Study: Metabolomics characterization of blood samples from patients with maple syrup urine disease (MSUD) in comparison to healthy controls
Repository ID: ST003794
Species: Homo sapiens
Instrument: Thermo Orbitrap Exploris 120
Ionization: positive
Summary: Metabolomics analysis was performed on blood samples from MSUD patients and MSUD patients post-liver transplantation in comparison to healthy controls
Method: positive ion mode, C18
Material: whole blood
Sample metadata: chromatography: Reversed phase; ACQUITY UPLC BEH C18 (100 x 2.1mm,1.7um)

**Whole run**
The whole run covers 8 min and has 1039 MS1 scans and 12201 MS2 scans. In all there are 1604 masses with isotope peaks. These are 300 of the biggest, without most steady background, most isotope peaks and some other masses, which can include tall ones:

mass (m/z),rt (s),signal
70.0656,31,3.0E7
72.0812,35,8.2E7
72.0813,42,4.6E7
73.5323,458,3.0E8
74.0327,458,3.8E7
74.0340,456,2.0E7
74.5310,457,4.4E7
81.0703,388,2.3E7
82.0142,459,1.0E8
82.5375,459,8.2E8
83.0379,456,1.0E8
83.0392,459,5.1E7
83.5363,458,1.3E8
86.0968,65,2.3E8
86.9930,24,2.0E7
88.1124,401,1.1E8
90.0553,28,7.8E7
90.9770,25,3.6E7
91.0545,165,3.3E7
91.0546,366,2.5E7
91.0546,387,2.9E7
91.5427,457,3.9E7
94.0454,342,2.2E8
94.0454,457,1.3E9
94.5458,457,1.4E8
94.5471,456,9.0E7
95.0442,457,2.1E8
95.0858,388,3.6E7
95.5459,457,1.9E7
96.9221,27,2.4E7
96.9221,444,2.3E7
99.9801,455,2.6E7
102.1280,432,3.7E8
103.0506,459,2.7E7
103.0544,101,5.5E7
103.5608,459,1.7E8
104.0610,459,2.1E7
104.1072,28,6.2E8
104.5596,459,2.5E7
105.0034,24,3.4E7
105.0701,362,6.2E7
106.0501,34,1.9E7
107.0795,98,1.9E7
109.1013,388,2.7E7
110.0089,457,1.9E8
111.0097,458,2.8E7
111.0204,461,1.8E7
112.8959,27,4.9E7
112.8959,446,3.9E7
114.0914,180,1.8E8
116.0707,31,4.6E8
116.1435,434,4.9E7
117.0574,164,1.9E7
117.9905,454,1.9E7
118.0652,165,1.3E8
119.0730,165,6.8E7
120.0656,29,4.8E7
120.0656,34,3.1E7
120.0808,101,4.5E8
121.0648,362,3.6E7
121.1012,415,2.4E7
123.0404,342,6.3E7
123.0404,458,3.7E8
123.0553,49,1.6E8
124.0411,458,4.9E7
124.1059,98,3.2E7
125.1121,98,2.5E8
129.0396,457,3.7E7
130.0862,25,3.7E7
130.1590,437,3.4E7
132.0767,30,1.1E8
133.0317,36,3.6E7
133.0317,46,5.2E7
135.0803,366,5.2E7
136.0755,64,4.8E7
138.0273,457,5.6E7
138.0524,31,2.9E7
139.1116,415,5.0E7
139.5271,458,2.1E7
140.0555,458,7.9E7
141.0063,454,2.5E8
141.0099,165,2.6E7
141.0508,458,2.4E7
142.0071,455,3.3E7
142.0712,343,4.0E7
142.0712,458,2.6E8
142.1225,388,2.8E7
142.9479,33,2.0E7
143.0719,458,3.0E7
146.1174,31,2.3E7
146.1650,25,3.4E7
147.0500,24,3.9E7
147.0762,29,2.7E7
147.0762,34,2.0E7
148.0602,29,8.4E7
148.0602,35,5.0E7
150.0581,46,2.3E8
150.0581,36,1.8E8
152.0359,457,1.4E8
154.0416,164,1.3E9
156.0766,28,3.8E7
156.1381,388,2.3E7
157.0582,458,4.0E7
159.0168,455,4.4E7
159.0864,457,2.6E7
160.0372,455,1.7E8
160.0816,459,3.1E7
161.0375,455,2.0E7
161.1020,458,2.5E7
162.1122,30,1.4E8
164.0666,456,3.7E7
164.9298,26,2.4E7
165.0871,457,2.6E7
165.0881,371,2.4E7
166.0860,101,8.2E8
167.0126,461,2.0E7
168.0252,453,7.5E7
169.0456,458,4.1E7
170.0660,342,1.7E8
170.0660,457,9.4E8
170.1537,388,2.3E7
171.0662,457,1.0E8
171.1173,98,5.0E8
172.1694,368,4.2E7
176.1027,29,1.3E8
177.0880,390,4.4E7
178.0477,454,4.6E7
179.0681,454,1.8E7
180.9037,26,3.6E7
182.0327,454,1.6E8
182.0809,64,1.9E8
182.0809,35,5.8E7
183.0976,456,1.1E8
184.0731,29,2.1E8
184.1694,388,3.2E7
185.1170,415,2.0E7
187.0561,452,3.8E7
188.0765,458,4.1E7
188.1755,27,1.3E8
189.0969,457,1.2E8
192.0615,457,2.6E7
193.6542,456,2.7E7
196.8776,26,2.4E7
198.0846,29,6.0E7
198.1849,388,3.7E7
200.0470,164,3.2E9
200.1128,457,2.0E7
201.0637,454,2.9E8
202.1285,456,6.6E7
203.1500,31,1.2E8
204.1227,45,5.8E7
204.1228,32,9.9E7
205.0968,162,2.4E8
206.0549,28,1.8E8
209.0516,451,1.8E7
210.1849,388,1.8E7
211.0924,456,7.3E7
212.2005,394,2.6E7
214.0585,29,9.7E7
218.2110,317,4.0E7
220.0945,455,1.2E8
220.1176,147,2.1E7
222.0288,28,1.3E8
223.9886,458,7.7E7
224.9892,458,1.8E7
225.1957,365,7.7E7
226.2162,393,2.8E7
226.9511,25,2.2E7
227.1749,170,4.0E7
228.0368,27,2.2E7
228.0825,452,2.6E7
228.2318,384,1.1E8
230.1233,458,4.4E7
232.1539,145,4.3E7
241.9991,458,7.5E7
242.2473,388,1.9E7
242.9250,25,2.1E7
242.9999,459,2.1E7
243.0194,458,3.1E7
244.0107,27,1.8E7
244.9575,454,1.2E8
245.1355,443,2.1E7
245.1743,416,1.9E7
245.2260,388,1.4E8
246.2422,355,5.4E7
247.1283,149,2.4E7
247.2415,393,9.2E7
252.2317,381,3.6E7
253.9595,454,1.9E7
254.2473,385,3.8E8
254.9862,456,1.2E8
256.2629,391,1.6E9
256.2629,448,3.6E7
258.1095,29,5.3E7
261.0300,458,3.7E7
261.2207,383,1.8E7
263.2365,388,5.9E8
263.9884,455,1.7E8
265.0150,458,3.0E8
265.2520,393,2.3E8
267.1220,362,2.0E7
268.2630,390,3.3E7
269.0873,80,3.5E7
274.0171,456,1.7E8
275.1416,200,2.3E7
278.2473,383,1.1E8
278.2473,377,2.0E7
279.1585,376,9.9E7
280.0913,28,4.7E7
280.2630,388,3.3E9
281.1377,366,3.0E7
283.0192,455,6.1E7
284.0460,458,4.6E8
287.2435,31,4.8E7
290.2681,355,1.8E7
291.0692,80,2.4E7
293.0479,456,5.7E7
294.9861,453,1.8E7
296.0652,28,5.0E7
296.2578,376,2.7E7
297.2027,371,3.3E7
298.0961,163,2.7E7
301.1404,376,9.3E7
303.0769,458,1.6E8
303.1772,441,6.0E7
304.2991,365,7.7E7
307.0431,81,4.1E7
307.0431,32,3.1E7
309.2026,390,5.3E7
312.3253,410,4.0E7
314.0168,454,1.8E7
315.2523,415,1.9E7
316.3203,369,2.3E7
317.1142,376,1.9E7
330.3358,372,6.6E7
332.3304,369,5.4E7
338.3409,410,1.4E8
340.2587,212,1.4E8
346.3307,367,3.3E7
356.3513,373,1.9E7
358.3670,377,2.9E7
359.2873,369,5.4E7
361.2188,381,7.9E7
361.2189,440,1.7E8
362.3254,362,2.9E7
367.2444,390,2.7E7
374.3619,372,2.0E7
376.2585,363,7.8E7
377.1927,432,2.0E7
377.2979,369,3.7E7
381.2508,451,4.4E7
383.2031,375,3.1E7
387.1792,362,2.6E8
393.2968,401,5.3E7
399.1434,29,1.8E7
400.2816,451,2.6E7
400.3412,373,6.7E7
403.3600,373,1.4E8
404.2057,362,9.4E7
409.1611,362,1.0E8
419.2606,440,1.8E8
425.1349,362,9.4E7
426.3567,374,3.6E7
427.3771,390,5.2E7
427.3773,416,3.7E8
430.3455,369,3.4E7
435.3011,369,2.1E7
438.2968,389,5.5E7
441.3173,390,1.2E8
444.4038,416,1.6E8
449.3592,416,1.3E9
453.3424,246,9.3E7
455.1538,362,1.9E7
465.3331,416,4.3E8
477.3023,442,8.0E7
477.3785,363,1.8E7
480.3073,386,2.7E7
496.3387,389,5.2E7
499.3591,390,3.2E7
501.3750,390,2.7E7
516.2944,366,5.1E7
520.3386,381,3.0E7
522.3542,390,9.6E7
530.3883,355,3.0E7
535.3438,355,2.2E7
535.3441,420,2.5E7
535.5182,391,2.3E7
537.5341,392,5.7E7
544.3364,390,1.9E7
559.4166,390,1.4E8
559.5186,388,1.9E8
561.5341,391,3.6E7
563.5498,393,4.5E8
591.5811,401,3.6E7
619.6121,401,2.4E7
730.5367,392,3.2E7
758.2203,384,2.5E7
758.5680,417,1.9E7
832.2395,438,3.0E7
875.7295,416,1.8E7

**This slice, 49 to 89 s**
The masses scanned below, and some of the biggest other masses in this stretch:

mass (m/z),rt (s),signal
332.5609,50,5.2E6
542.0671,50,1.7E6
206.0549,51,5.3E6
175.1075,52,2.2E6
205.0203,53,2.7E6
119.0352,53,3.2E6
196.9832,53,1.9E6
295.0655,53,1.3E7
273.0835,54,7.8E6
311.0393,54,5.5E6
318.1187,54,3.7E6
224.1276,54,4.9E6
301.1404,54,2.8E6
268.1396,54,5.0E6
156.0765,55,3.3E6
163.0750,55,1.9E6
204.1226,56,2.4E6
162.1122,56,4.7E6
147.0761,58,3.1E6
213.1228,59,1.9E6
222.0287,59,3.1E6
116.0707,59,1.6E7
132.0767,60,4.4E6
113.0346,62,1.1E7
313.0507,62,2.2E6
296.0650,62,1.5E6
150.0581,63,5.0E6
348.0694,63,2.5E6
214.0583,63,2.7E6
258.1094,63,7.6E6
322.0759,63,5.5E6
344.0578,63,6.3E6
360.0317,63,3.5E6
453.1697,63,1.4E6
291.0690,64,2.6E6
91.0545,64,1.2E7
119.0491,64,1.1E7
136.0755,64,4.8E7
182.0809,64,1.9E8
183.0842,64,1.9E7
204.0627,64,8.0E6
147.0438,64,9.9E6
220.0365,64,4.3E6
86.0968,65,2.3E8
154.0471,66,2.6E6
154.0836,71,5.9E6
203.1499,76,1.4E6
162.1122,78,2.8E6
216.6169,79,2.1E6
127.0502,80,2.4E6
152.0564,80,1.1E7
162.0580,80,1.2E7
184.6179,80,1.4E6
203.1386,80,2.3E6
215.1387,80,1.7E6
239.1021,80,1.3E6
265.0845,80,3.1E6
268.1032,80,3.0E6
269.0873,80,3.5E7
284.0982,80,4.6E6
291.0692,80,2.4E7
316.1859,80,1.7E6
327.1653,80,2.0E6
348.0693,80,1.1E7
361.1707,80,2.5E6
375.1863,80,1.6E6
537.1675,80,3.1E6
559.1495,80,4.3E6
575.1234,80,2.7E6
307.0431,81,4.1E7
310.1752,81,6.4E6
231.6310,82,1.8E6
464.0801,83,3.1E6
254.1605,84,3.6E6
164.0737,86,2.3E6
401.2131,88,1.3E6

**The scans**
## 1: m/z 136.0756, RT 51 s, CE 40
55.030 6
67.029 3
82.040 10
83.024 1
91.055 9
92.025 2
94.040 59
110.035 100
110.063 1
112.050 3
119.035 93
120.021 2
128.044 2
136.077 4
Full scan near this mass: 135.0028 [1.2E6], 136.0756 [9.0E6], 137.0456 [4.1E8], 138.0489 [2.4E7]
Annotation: Ion formula C8H10NO+; adduct and structure open. This scan alone may not settle the call. Much of the strong signal is not assigned to this ion.

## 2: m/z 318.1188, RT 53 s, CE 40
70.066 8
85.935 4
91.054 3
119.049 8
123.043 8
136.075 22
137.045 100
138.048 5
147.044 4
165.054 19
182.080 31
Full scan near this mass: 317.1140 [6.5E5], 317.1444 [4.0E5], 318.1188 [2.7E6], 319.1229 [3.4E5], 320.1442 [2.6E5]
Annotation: Not annotated.

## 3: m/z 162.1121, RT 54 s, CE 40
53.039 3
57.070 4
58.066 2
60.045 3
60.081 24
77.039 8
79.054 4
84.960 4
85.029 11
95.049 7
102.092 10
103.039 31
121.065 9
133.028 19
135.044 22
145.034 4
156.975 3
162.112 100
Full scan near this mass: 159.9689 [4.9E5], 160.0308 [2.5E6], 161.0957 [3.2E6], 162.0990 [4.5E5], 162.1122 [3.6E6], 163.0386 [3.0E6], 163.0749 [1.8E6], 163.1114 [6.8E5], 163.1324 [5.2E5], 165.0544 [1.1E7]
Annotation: Ion formula C7H16NO3+; adduct and structure open. Likely class: Organonitrogen compounds.
Peaks:
- 162.112 precursor
- 103.039 C4H7O3+ loss of C3H9N
- 102.092 C5H12NO+ loss of C2H4O2
- 95.049 C6H7O+
- 85.029 C4H5O2+
- 79.054 C6H7+
- 77.039 C6H5+
- 60.081 C3H10N+ loss of C4H6O3
- 60.045 C2H6NO+ loss of C5H10O2
- 58.066 C3H8N+ loss of C4H8O3
- 57.070 C4H9+ loss of C3H7NO3
- 53.039 C4H5+

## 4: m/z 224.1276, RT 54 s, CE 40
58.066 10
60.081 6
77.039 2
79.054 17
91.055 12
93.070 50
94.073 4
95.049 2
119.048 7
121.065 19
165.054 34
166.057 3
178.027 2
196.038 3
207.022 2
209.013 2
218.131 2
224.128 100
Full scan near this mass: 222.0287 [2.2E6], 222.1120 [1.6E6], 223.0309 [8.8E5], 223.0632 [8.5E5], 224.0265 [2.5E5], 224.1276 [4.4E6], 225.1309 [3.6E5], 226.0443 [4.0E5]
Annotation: Ion formula C12H18NO3+; adduct and structure open.
Chance of each structure for C12H18NO3 [M]+:
- 0.10 tyrosine betaine, C[N+](C)(C)C(Cc1ccc(O)cc1)C(=O)O
- 0.05 C[N+](C)(C)CC(OC(=O)O)c1ccccc1 (in silico)
- 0.85 something else
Peaks:
- 224.128 precursor
- 165.054 C9H9O3+ loss of C3H9N
- 121.065 C8H9O+ loss of C4H9NO2
- 119.048 C8H7O+ loss of C4H11NO2
- 93.070 C7H9+ loss of C5H9NO3
- 91.055 C7H7+ loss of C5H11NO3
- 79.054 C6H7+ loss of C6H11NO3
- 77.039 C6H5+ loss of C6H13NO3
- 60.081 C3H10N+ loss of C9H8O3
- 58.066 C3H8N+ loss of C9H10O3

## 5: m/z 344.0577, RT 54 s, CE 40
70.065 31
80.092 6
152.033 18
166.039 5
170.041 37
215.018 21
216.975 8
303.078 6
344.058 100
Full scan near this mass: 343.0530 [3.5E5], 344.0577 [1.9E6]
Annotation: C11H15NNaO10+; most likely C11H15NO10 as [M+Na]+. No structure assigned. Likely class: Carboxylic acids and derivatives. This scan alone may not settle the call.
Chance of each structure for C11H15NO10 [M+Na]+:
- 0.12 O=C(O)CCC(NC(=O)CC(O)(CC(=O)O)C(=O)O)C(=O)O
- 0.06 O=C(O)CCC(NC(=O)C(O)(CC(=O)O)CC(=O)O)C(=O)O
- 0.03 NC(CCC(=O)O)C(=O)OC(=O)CC(O)(CC(=O)O)C(=O)O
- 0.03 NC(CCC(=O)O)C(=O)OC(CC(=O)O)(CC(=O)O)C(=O)O
- 0.03 NC(CCC(=O)OC(CC(=O)O)(CC(=O)O)C(=O)O)C(=O)O
- 0.73 something else
Peaks:
- 344.058 precursor
- 215.018 C8H7O7+ loss of C3H8NNaO3
- 152.033 C7H6NO3+ loss of C4H9NaO7
- 70.065 C4H8N+

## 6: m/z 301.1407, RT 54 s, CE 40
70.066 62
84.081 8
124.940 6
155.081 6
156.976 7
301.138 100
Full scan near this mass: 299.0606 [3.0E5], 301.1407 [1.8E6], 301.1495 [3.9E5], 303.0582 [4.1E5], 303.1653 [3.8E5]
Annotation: Low-mass fragments fit 84.081 C5H10N+, 70.066 C4H8N+.

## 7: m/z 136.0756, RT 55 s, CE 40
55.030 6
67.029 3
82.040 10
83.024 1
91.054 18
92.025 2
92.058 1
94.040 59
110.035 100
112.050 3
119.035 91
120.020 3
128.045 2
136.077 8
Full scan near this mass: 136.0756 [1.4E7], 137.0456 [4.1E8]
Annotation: Ion formula C8H10NO+; adduct and structure open. This scan alone may not settle the call. Much of the strong signal is not assigned to this ion.

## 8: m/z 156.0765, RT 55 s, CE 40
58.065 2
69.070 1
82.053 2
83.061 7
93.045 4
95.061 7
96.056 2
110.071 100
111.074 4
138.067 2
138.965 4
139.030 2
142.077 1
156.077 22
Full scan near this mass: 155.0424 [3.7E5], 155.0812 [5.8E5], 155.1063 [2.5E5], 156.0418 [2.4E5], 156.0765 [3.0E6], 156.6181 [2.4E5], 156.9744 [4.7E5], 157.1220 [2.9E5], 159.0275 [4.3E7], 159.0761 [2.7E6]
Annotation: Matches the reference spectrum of histidine. Formula C6H9N3O2, ion [M+H]+, structure NC(Cc1cnc[nH]1)C(=O)O. Isomers are not excluded. (Carboxylic acids and derivatives).
Peaks:
- 156.077 precursor
- 110.071 C5H8N3+ histidine immonium
- 95.061 C5H7N2+ loss of CH3NO2
- 93.045 C5H5N2+ loss of CH5NO2
- 83.061 C4H7N2+ from *Cc1cnc[nH]1

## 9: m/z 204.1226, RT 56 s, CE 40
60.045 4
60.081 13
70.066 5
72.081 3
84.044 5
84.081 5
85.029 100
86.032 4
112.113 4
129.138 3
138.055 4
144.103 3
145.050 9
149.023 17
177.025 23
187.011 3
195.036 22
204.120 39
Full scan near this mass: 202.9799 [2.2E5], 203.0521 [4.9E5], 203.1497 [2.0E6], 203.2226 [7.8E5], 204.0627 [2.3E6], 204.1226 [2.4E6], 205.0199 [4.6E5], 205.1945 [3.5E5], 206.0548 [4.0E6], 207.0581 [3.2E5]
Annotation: Ion formula C9H18NO4+; adduct and structure open.
Peaks:
- 145.050 C6H9O4+ loss of C3H9N
- 112.113 C7H14N+ loss of C2H4O4
- 85.029 C4H5O2+ loss of C5H13NO2
- 84.081 C5H10N+ loss of C4H8O4
- 84.044 C4H6NO+ loss of C5H12O3
- 70.066 C4H8N+ loss of C5H10O4
- 60.081 C3H10N+ loss of C6H8O4

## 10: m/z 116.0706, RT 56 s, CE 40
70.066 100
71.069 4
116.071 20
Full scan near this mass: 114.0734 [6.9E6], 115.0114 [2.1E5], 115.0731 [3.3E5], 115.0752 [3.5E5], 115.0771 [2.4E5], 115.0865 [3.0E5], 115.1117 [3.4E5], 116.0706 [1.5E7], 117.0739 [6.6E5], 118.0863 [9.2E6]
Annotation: Ion formula C5H10NO2+; adduct and structure open. Likely class: Carboxylic acids and derivatives. Possibly formed in the source.
Peaks:
- 116.071 precursor
- 70.066 C4H8N+ loss of CH2O2

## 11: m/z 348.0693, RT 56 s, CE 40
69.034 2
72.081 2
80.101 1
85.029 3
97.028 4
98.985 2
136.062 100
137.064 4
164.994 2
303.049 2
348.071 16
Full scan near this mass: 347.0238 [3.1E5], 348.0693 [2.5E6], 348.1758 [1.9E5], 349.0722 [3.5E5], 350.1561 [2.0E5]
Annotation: adenosine 5'-monophosphate, C10H14N5O7P, [M+H]+, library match (level 2). SMILES Nc1ncnc2c1ncn2C1OC(COP(=O)(O)O)C(O)C1O Could also be 3'-AMP (Nc1ncnc2c1ncn2C1OC(CO)C(OP(=O)(O)O)C1O). (Nucleosides, nucleotides, and analogues / Purine nucleotides).
Peaks:
- 348.071 precursor
- 97.028 C5H5O2+

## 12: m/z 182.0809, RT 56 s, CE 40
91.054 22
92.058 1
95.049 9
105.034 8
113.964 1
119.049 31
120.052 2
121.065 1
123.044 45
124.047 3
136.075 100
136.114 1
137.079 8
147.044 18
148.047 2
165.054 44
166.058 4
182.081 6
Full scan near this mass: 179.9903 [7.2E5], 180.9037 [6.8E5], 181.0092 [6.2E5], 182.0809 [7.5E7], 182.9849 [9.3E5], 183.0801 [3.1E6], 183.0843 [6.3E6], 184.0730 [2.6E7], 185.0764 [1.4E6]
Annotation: Ion formula C9H12NO3+; adduct and structure open. Likely class: Carboxylic acids and derivatives.
Peaks:
- 182.081 precursor
- 165.054 C9H9O3+ loss of NH3
- 147.044 C9H7O2+ loss of H2O + NH3
- 136.075 C8H10NO+ loss of CH2O2
- 123.044 C7H7O2+ loss of C2H5NO
- 119.049 C8H7O+ loss of CH5NO2
- 105.034 C7H5O+ loss of C2H7NO2
- 95.049 C6H7O+ loss of C3H5NO2
- 91.054 C7H7+ loss of C2H5NO3

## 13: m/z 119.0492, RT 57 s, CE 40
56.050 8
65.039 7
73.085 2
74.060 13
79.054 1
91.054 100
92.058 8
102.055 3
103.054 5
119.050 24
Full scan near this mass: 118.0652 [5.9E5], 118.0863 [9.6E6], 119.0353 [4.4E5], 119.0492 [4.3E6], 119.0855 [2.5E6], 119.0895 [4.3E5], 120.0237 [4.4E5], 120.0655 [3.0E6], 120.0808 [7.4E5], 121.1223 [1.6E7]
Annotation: Appears at about the same time as scan 12, whose fragments include this mass, so it may be a piece formed before the scan. Going by this scan only: Ion formula C8H7O+; adduct and structure open.
Peaks:
- 119.050 precursor
- 91.054 C7H7+ loss of CO
- 65.039 C5H5+ loss of C3H2O

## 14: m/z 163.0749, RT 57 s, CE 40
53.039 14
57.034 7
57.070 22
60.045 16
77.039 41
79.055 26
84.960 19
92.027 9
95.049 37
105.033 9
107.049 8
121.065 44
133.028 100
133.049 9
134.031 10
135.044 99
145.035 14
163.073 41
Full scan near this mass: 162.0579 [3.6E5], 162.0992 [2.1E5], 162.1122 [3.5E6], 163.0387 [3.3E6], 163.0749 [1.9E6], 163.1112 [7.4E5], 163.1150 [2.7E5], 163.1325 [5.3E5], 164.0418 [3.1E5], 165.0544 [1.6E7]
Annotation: Ion formula C10H11O2+; adduct and structure open.
Chance of each structure for C10H12O3 [M+H-H2O]+:
- 0.36 Ethyl 4-methoxybenzoate, CCOC(=O)c1ccc(OC)cc1
- 0.64 something else
Peaks:
- 135.044 C8H7O2+ loss of C2H4
- 133.028 C8H5O2+ loss of C2H6
- 121.065 C8H9O+ loss of C2H2O
- 107.049 C7H7O+ loss of C3H4O
- 105.033 C7H5O+ loss of C3H6O
- 95.049 C6H7O+ loss of C4H4O
- 79.055 C6H7+ loss of C4H4O2
- 77.039 C6H5+ loss of C4H6O2
- 57.034 C3H5O+ loss of C7H6O
- 53.039 C4H5+ loss of C6H6O2

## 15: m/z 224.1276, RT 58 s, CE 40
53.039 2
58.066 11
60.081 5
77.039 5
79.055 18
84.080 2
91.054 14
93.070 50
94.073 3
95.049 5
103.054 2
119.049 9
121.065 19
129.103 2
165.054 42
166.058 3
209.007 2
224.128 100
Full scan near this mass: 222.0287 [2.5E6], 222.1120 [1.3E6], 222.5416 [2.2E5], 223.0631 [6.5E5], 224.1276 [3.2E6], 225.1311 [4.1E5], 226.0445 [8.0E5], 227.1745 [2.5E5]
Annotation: Ion formula C12H18NO3+; adduct and structure open.
Chance of each structure for C12H18NO3 [M]+:
- 0.10 tyrosine betaine, C[N+](C)(C)C(Cc1ccc(O)cc1)C(=O)O
- 0.05 C[N+](C)(C)CC(OC(=O)O)c1ccccc1 (in silico)
- 0.85 something else
Peaks:
- 224.128 precursor
- 165.054 C9H9O3+ loss of C3H9N
- 121.065 C8H9O+ loss of C4H9NO2
- 119.049 C8H7O+ loss of C4H11NO2
- 103.054 C8H7+ loss of C4H11NO3
- 95.049 C6H7O+ loss of C6H11NO2
- 93.070 C7H9+ loss of C5H9NO3
- 91.054 C7H7+ loss of C5H11NO3
- 84.080 C5H10N+ loss of C7H8O3
- 79.055 C6H7+ loss of C6H11NO3
- 77.039 C6H5+ loss of C6H13NO3
- 60.081 C3H10N+ loss of C9H8O3
- 58.066 C3H8N+ loss of C9H10O3

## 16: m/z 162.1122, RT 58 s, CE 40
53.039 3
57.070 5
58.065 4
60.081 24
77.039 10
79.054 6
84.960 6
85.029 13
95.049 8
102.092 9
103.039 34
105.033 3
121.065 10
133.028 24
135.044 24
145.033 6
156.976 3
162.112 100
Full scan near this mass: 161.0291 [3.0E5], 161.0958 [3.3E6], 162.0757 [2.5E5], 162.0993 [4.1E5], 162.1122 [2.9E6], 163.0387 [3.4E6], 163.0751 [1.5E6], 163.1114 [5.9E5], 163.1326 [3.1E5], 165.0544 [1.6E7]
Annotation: Ion formula C7H16NO3+; adduct and structure open. Likely class: Organonitrogen compounds.
Peaks:
- 162.112 precursor
- 103.039 C4H7O3+ loss of C3H9N
- 102.092 C5H12NO+ loss of C2H4O2
- 95.049 C6H7O+
- 85.029 C4H5O2+
- 79.054 C6H7+
- 77.039 C6H5+
- 60.081 C3H10N+ loss of C4H6O3
- 58.065 C3H8N+ loss of C4H8O3
- 57.070 C4H9+ loss of C3H7NO3
- 53.039 C4H5+

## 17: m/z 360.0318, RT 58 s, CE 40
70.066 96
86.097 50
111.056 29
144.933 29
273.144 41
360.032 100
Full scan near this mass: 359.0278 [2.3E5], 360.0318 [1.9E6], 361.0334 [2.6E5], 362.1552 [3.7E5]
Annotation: Appears at about the same time as scan 5, and together they fit one molecule, C11H15NO10, as [M+Na]+ there and [M+K]+ here. So this ion is probably C11H15KNO10+.
Peaks:
- 360.032 precursor
- 111.056 C5H12K+
- 86.097 C5H12N+
- 70.066 C4H8N+

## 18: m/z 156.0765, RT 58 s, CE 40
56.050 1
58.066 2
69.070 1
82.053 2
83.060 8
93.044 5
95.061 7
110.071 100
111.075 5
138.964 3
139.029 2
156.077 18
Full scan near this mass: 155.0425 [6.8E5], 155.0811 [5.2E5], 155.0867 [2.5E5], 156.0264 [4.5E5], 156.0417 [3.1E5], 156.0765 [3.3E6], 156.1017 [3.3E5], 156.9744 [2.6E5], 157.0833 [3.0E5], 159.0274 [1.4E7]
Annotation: histidine, C6H9N3O2, [M+H]+, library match (level 2). SMILES NC(Cc1cnc[nH]1)C(=O)O No standard was run, so an isomer is possible. Compound class: Carboxylic acids and derivatives.
Peaks:
- 156.077 precursor
- 110.071 C5H8N3+ histidine immonium
- 95.061 C5H7N2+ loss of CH3NO2
- 93.044 C5H5N2+ loss of CH5NO2
- 83.060 C4H7N2+ from *Cc1cnc[nH]1

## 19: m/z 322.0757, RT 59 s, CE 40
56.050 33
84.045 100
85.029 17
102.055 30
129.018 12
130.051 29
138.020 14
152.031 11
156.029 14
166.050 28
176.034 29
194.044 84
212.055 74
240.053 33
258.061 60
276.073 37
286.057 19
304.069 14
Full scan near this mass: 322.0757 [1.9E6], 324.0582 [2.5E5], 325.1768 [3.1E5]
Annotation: Comes out with scan 5, and the two masses fit one molecule, C11H15NO10, as [M+Na]+ there and [M+H]+ here. So this ion is probably C11H16NO10+.
Chance of each structure for C11H15NO10 [M+H]+:
- 0.37 O=C(O)CCC(NC(=O)CC(O)(CC(=O)O)C(=O)O)C(=O)O
- 0.11 O=C(O)CCC(NC(=O)C(O)(CC(=O)O)CC(=O)O)C(=O)O
- 0.06 NC(CCC(=O)O)C(=O)OC(CC(=O)O)(CC(=O)O)C(=O)O
- 0.46 something else
Peaks:
- 286.057 C11H12NO8+ loss of 2 H2O
- 258.061 C10H12NO7+ loss of CH2O2 + H2O
- 212.055 C9H10NO5+ loss of C2H6O5
- 194.044 C9H8NO4+
- 176.034 C9H6NO3+
- 166.050 C8H8NO3+ loss of C3H8O7
- 156.029 C6H6NO4+ loss of C5H10O6
- 138.020 C6H4NO3+ loss of C5H12O7
- 130.051 C5H8NO3+ loss of C6H8O7
- 129.018 C5H5O4+ loss of C6H11NO6
- 102.055 C4H8NO2+
- 85.029 C4H5O2+
- 84.045 C4H6NO+
- 56.050 C3H6N+

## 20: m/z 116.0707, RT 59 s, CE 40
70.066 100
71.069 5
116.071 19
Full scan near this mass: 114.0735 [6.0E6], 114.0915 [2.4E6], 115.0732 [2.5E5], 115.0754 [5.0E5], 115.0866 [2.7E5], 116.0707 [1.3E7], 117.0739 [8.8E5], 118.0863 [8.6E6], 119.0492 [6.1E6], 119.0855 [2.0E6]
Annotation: Ion formula C5H10NO2+; adduct and structure open. Likely class: Carboxylic acids and derivatives. Possibly formed in the source.
Peaks:
- 116.071 precursor
- 70.066 C4H8N+ loss of CH2O2

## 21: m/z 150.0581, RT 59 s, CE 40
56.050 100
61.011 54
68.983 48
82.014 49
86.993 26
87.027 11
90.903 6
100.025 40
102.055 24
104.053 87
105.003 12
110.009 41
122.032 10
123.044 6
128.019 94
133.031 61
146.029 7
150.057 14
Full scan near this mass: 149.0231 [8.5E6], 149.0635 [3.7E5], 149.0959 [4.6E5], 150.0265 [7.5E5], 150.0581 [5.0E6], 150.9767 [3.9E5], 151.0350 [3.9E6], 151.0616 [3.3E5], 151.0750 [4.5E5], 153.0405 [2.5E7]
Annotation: [M+H]+ of C5H11NO2S: Methionine, CSCCC(N)C(=O)O. Likely class: Carboxylic acids and derivatives.
Chance of each structure for C5H11NO2S [M+H]+:
- 0.90 Methionine, CSCCC(N)C(=O)O
- 0.10 something else
Peaks:
- 150.057 precursor
- 133.031 C5H9O2S+ loss of NH3
- 104.053 C4H10NS+ loss of CH2O2
- 102.055 C4H8NO2+ loss of CH4S
- 87.027 C4H7S+ loss of CH5NO2
- 61.011 C2H5S+ loss of C3H7NO2
- 56.050 C3H6N+ loss of C2H6O2S

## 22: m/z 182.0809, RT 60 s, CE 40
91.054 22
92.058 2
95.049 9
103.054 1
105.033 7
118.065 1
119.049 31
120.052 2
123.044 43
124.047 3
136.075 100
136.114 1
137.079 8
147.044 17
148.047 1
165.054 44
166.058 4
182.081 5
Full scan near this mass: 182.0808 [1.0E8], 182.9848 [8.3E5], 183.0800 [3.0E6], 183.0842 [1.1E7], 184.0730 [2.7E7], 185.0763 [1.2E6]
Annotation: Ion formula C9H12NO3+; adduct and structure open. Likely class: Carboxylic acids and derivatives.
Peaks:
- 182.081 precursor
- 165.054 C9H9O3+ loss of NH3
- 147.044 C9H7O2+ loss of H2O + NH3
- 136.075 C8H10NO+ loss of CH2O2
- 123.044 C7H7O2+ loss of C2H5NO
- 119.049 C8H7O+ loss of CH5NO2
- 105.033 C7H5O+ loss of C2H7NO2
- 95.049 C6H7O+ loss of C3H5NO2
- 91.054 C7H7+ loss of C2H5NO3

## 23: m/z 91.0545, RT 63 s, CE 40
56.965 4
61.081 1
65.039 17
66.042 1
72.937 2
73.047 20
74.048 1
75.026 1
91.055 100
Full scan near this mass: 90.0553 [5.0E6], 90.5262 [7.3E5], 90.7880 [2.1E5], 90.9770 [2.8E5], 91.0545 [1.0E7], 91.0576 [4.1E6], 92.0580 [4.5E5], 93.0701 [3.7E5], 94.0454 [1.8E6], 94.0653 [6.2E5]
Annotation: Likely siloxane background ion.

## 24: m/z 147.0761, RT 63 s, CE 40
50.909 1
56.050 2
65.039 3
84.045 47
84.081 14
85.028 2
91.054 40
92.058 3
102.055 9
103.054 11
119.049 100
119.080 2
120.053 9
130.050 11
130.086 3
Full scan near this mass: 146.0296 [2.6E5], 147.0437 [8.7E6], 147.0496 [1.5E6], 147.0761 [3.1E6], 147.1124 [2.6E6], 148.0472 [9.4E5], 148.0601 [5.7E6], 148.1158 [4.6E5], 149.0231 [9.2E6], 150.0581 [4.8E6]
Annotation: Ion formula C5H11N2O3+; adduct and structure open. Much of the strong signal is not assigned to this ion. The spectrum may be mixed.

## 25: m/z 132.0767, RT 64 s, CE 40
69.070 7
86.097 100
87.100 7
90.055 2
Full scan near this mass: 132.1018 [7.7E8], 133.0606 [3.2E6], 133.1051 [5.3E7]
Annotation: Ion formula probably C4H10N3O2+. The call may need more than this one scan. Much of the strong signal is not assigned to this ion. The spectrum may be mixed.

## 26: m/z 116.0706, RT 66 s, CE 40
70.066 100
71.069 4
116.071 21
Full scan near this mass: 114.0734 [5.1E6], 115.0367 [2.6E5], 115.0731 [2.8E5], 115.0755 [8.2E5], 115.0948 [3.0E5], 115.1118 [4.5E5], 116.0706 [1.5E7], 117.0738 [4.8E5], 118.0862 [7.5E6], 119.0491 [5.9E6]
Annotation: Likely Proline, O=C(O)C1CCCN1 or a close isomer (C5H9NO2, [M+H]+). Likely class: Carboxylic acids and derivatives.
Chance of each structure for C5H9NO2 [M+H]+:
- 0.46 Proline, O=C(O)C1CCCN1
- 0.54 something else
Peaks:
- 116.071 precursor
- 70.066 C4H8N+ loss of CH2O2

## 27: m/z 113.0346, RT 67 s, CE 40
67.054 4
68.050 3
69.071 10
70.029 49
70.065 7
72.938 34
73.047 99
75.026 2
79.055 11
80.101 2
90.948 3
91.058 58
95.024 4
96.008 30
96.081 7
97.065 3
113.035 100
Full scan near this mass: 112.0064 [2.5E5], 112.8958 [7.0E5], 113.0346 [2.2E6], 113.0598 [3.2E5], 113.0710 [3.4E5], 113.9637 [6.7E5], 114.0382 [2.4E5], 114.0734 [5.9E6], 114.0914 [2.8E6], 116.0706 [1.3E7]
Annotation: Ion formula C4H5N2O2+; adduct and structure open. Much of the strong signal is not assigned to this ion.

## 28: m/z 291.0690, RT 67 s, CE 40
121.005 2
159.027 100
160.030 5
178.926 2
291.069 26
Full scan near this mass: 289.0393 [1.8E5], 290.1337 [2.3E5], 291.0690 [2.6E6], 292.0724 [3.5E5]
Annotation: [M+Na]+ of C10H12N4O5; best candidate, uncertain: Inosine, O=c1nc[nH]c2c1ncn2C1OC(CO)C(O)C1O. Likely class: Purine nucleosides. This scan alone may not settle the call.
Chance of each structure for C10H12N4O5 [M+Na]+:
- 0.69 Inosine, O=c1nc[nH]c2c1ncn2C1OC(CO)C(O)C1O
- 0.04 Allopurinol riboside, OCC1OC(n2ncc3c(O)ncnc32)C(O)C1O
- 0.27 something else
Peaks:
- 291.069 precursor
- 159.027 C5H4N4NaO+ loss of C5H8O4

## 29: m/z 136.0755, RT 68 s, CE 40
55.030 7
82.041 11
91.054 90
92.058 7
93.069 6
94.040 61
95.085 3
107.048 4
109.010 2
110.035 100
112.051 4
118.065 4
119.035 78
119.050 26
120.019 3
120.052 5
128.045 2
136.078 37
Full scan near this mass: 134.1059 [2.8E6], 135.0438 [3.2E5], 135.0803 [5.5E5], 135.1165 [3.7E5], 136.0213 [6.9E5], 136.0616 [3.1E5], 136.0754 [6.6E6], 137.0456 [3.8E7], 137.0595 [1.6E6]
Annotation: Elutes with scan 12, which has this ion among its fragments, so it may be a piece broken off in the ion source. From this scan alone: Ion formula C8H10NO+; adduct and structure open. Possibly formed in the source.

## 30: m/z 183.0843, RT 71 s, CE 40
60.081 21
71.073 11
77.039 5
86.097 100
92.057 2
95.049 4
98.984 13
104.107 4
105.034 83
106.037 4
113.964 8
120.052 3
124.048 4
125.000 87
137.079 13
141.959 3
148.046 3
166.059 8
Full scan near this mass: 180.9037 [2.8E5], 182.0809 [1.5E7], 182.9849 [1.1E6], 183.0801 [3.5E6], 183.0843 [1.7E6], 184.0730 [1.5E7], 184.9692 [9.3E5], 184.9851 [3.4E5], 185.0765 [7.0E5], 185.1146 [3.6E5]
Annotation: Ion formula C9H12NO3+; adduct and structure open. What was isolated is the M+1 isotope of that ion. The spectrum may be mixed.

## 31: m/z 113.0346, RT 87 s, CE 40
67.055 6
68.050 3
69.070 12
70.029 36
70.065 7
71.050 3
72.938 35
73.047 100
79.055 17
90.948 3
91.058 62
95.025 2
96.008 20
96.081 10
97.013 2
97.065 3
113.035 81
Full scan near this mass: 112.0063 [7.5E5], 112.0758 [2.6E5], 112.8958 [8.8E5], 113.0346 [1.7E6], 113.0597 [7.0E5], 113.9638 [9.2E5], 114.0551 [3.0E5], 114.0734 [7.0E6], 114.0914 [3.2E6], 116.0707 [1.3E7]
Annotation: Ion formula C4H5N2O2+; adduct and structure open. Much of the strong signal is not assigned to this ion. The spectrum may be mixed.

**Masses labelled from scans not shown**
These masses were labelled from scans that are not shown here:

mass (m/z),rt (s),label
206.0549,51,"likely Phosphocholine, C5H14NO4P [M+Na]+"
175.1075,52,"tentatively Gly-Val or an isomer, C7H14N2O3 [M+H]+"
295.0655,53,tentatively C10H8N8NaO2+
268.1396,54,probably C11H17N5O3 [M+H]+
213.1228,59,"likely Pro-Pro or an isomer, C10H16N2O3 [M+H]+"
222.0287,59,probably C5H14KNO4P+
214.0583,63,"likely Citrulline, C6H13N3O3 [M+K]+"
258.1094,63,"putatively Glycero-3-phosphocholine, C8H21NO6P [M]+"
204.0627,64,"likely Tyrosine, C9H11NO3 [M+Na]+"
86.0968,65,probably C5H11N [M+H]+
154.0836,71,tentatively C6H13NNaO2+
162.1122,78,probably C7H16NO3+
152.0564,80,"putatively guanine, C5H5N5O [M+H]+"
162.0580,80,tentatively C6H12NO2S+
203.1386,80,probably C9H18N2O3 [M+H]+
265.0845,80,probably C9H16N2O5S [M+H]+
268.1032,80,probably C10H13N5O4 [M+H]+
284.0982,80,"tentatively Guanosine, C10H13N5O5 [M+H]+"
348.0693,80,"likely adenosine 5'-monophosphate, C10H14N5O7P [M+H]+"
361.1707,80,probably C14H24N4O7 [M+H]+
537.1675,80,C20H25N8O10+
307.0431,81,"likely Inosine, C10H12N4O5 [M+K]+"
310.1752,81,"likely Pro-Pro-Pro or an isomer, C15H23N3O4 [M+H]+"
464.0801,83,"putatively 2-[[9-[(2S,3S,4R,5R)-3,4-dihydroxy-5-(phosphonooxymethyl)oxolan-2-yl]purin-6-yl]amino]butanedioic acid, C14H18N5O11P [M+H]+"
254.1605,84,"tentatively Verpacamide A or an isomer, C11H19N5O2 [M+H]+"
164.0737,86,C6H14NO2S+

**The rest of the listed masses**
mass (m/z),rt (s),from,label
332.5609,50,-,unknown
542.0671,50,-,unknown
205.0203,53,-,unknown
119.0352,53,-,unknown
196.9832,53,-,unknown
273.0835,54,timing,probably [M+H]+ of the molecule that gives 295.0655 (tentatively C10H8N8O2)
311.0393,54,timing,probably [M+K]+ of the molecule that gives 295.0655 (tentatively C10H8N8O2)
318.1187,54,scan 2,unknown
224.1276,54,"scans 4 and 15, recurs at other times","C12H18NO3+ (perhaps background, or a peak's tail)"
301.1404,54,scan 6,unknown
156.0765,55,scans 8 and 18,"putatively histidine, C6H9N3O2 [M+H]+"
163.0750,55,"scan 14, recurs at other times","C10H11O2+ (perhaps background, or a peak's tail)"
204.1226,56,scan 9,C9H18NO4+
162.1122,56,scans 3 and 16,C7H16NO3+
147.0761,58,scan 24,probably C5H11N2O3+ (the spectrum may be mixed)
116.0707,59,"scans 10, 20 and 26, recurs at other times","likely Proline or an isomer, C5H9NO2 [M+H]+ (perhaps background, or a peak's tail)"
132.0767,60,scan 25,tentatively C4H10N3O2+ (the spectrum may be mixed)
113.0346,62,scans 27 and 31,probably C4H5N2O2+ (the spectrum may be mixed)
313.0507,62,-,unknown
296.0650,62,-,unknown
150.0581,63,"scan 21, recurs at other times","Methionine, C5H11NO2S [M+H]+ (perhaps background, or a peak's tail)"
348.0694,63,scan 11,"putatively adenosine 5'-monophosphate or an isomer, C10H14N5O7P [M+H]+"
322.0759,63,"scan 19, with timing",probably [M+H]+ of the molecule that gives 344.0578 (C11H15NO10)
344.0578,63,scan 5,probably C11H15NO10 [M+Na]+
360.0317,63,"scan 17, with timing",probably [M+K]+ of the molecule that gives 344.0578 (C11H15NO10)
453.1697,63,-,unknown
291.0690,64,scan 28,"tentatively Inosine, C10H12N4O5 [M+Na]+"
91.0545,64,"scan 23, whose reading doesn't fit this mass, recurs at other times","unknown (perhaps background, or a peak's tail)"
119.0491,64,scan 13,C8H7O+
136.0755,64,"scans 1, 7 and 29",probably C8H10NO+ (the spectrum may be mixed)
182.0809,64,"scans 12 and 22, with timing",probably [M+H]+ of the molecule that gives 204.0627 (likely Tyrosine)
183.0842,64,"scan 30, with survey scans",probably an isotope peak of 182.0809
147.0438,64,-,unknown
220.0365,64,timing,probably [M+K]+ of the molecule that gives 204.0627 (likely Tyrosine)
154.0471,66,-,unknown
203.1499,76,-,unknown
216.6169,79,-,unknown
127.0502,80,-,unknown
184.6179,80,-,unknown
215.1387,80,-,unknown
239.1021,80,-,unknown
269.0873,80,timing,probably [M+H]+ of the molecule that gives 307.0431 (likely Inosine)
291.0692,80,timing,probably [M+Na]+ of the molecule that gives 307.0431 (likely Inosine)
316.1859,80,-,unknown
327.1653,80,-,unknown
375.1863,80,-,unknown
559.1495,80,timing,probably [2M+Na]+ of the molecule that gives 307.0431 (likely Inosine)
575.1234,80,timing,probably [2M+K]+ of the molecule that gives 307.0431 (likely Inosine)
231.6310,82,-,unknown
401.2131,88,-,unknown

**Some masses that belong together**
- At 53 s, 3 masses probably come from one molecule, C10H8N8O2: 295.0655 [M+Na]+, 273.0835 [M+H]+ and 311.0393 [M+K]+.
- At 63 s, 3 masses probably come from one molecule, C11H15NO10: 344.0578 [M+Na]+, 322.0759 [M+H]+ and 360.0317 [M+K]+.
- At 64 s, 3 masses probably come from one molecule, likely Tyrosine (C9H11NO3): 204.0627 [M+Na]+, 182.0809 [M+H]+ and 220.0365 [M+K]+.
- At 81 s, 5 masses probably come from one molecule, likely Inosine (C10H12N4O5): 307.0431 [M+K]+, 269.0873 [M+H]+, 291.0692 [M+Na]+, 559.1495 [2M+Na]+ and 575.1234 [2M+K]+.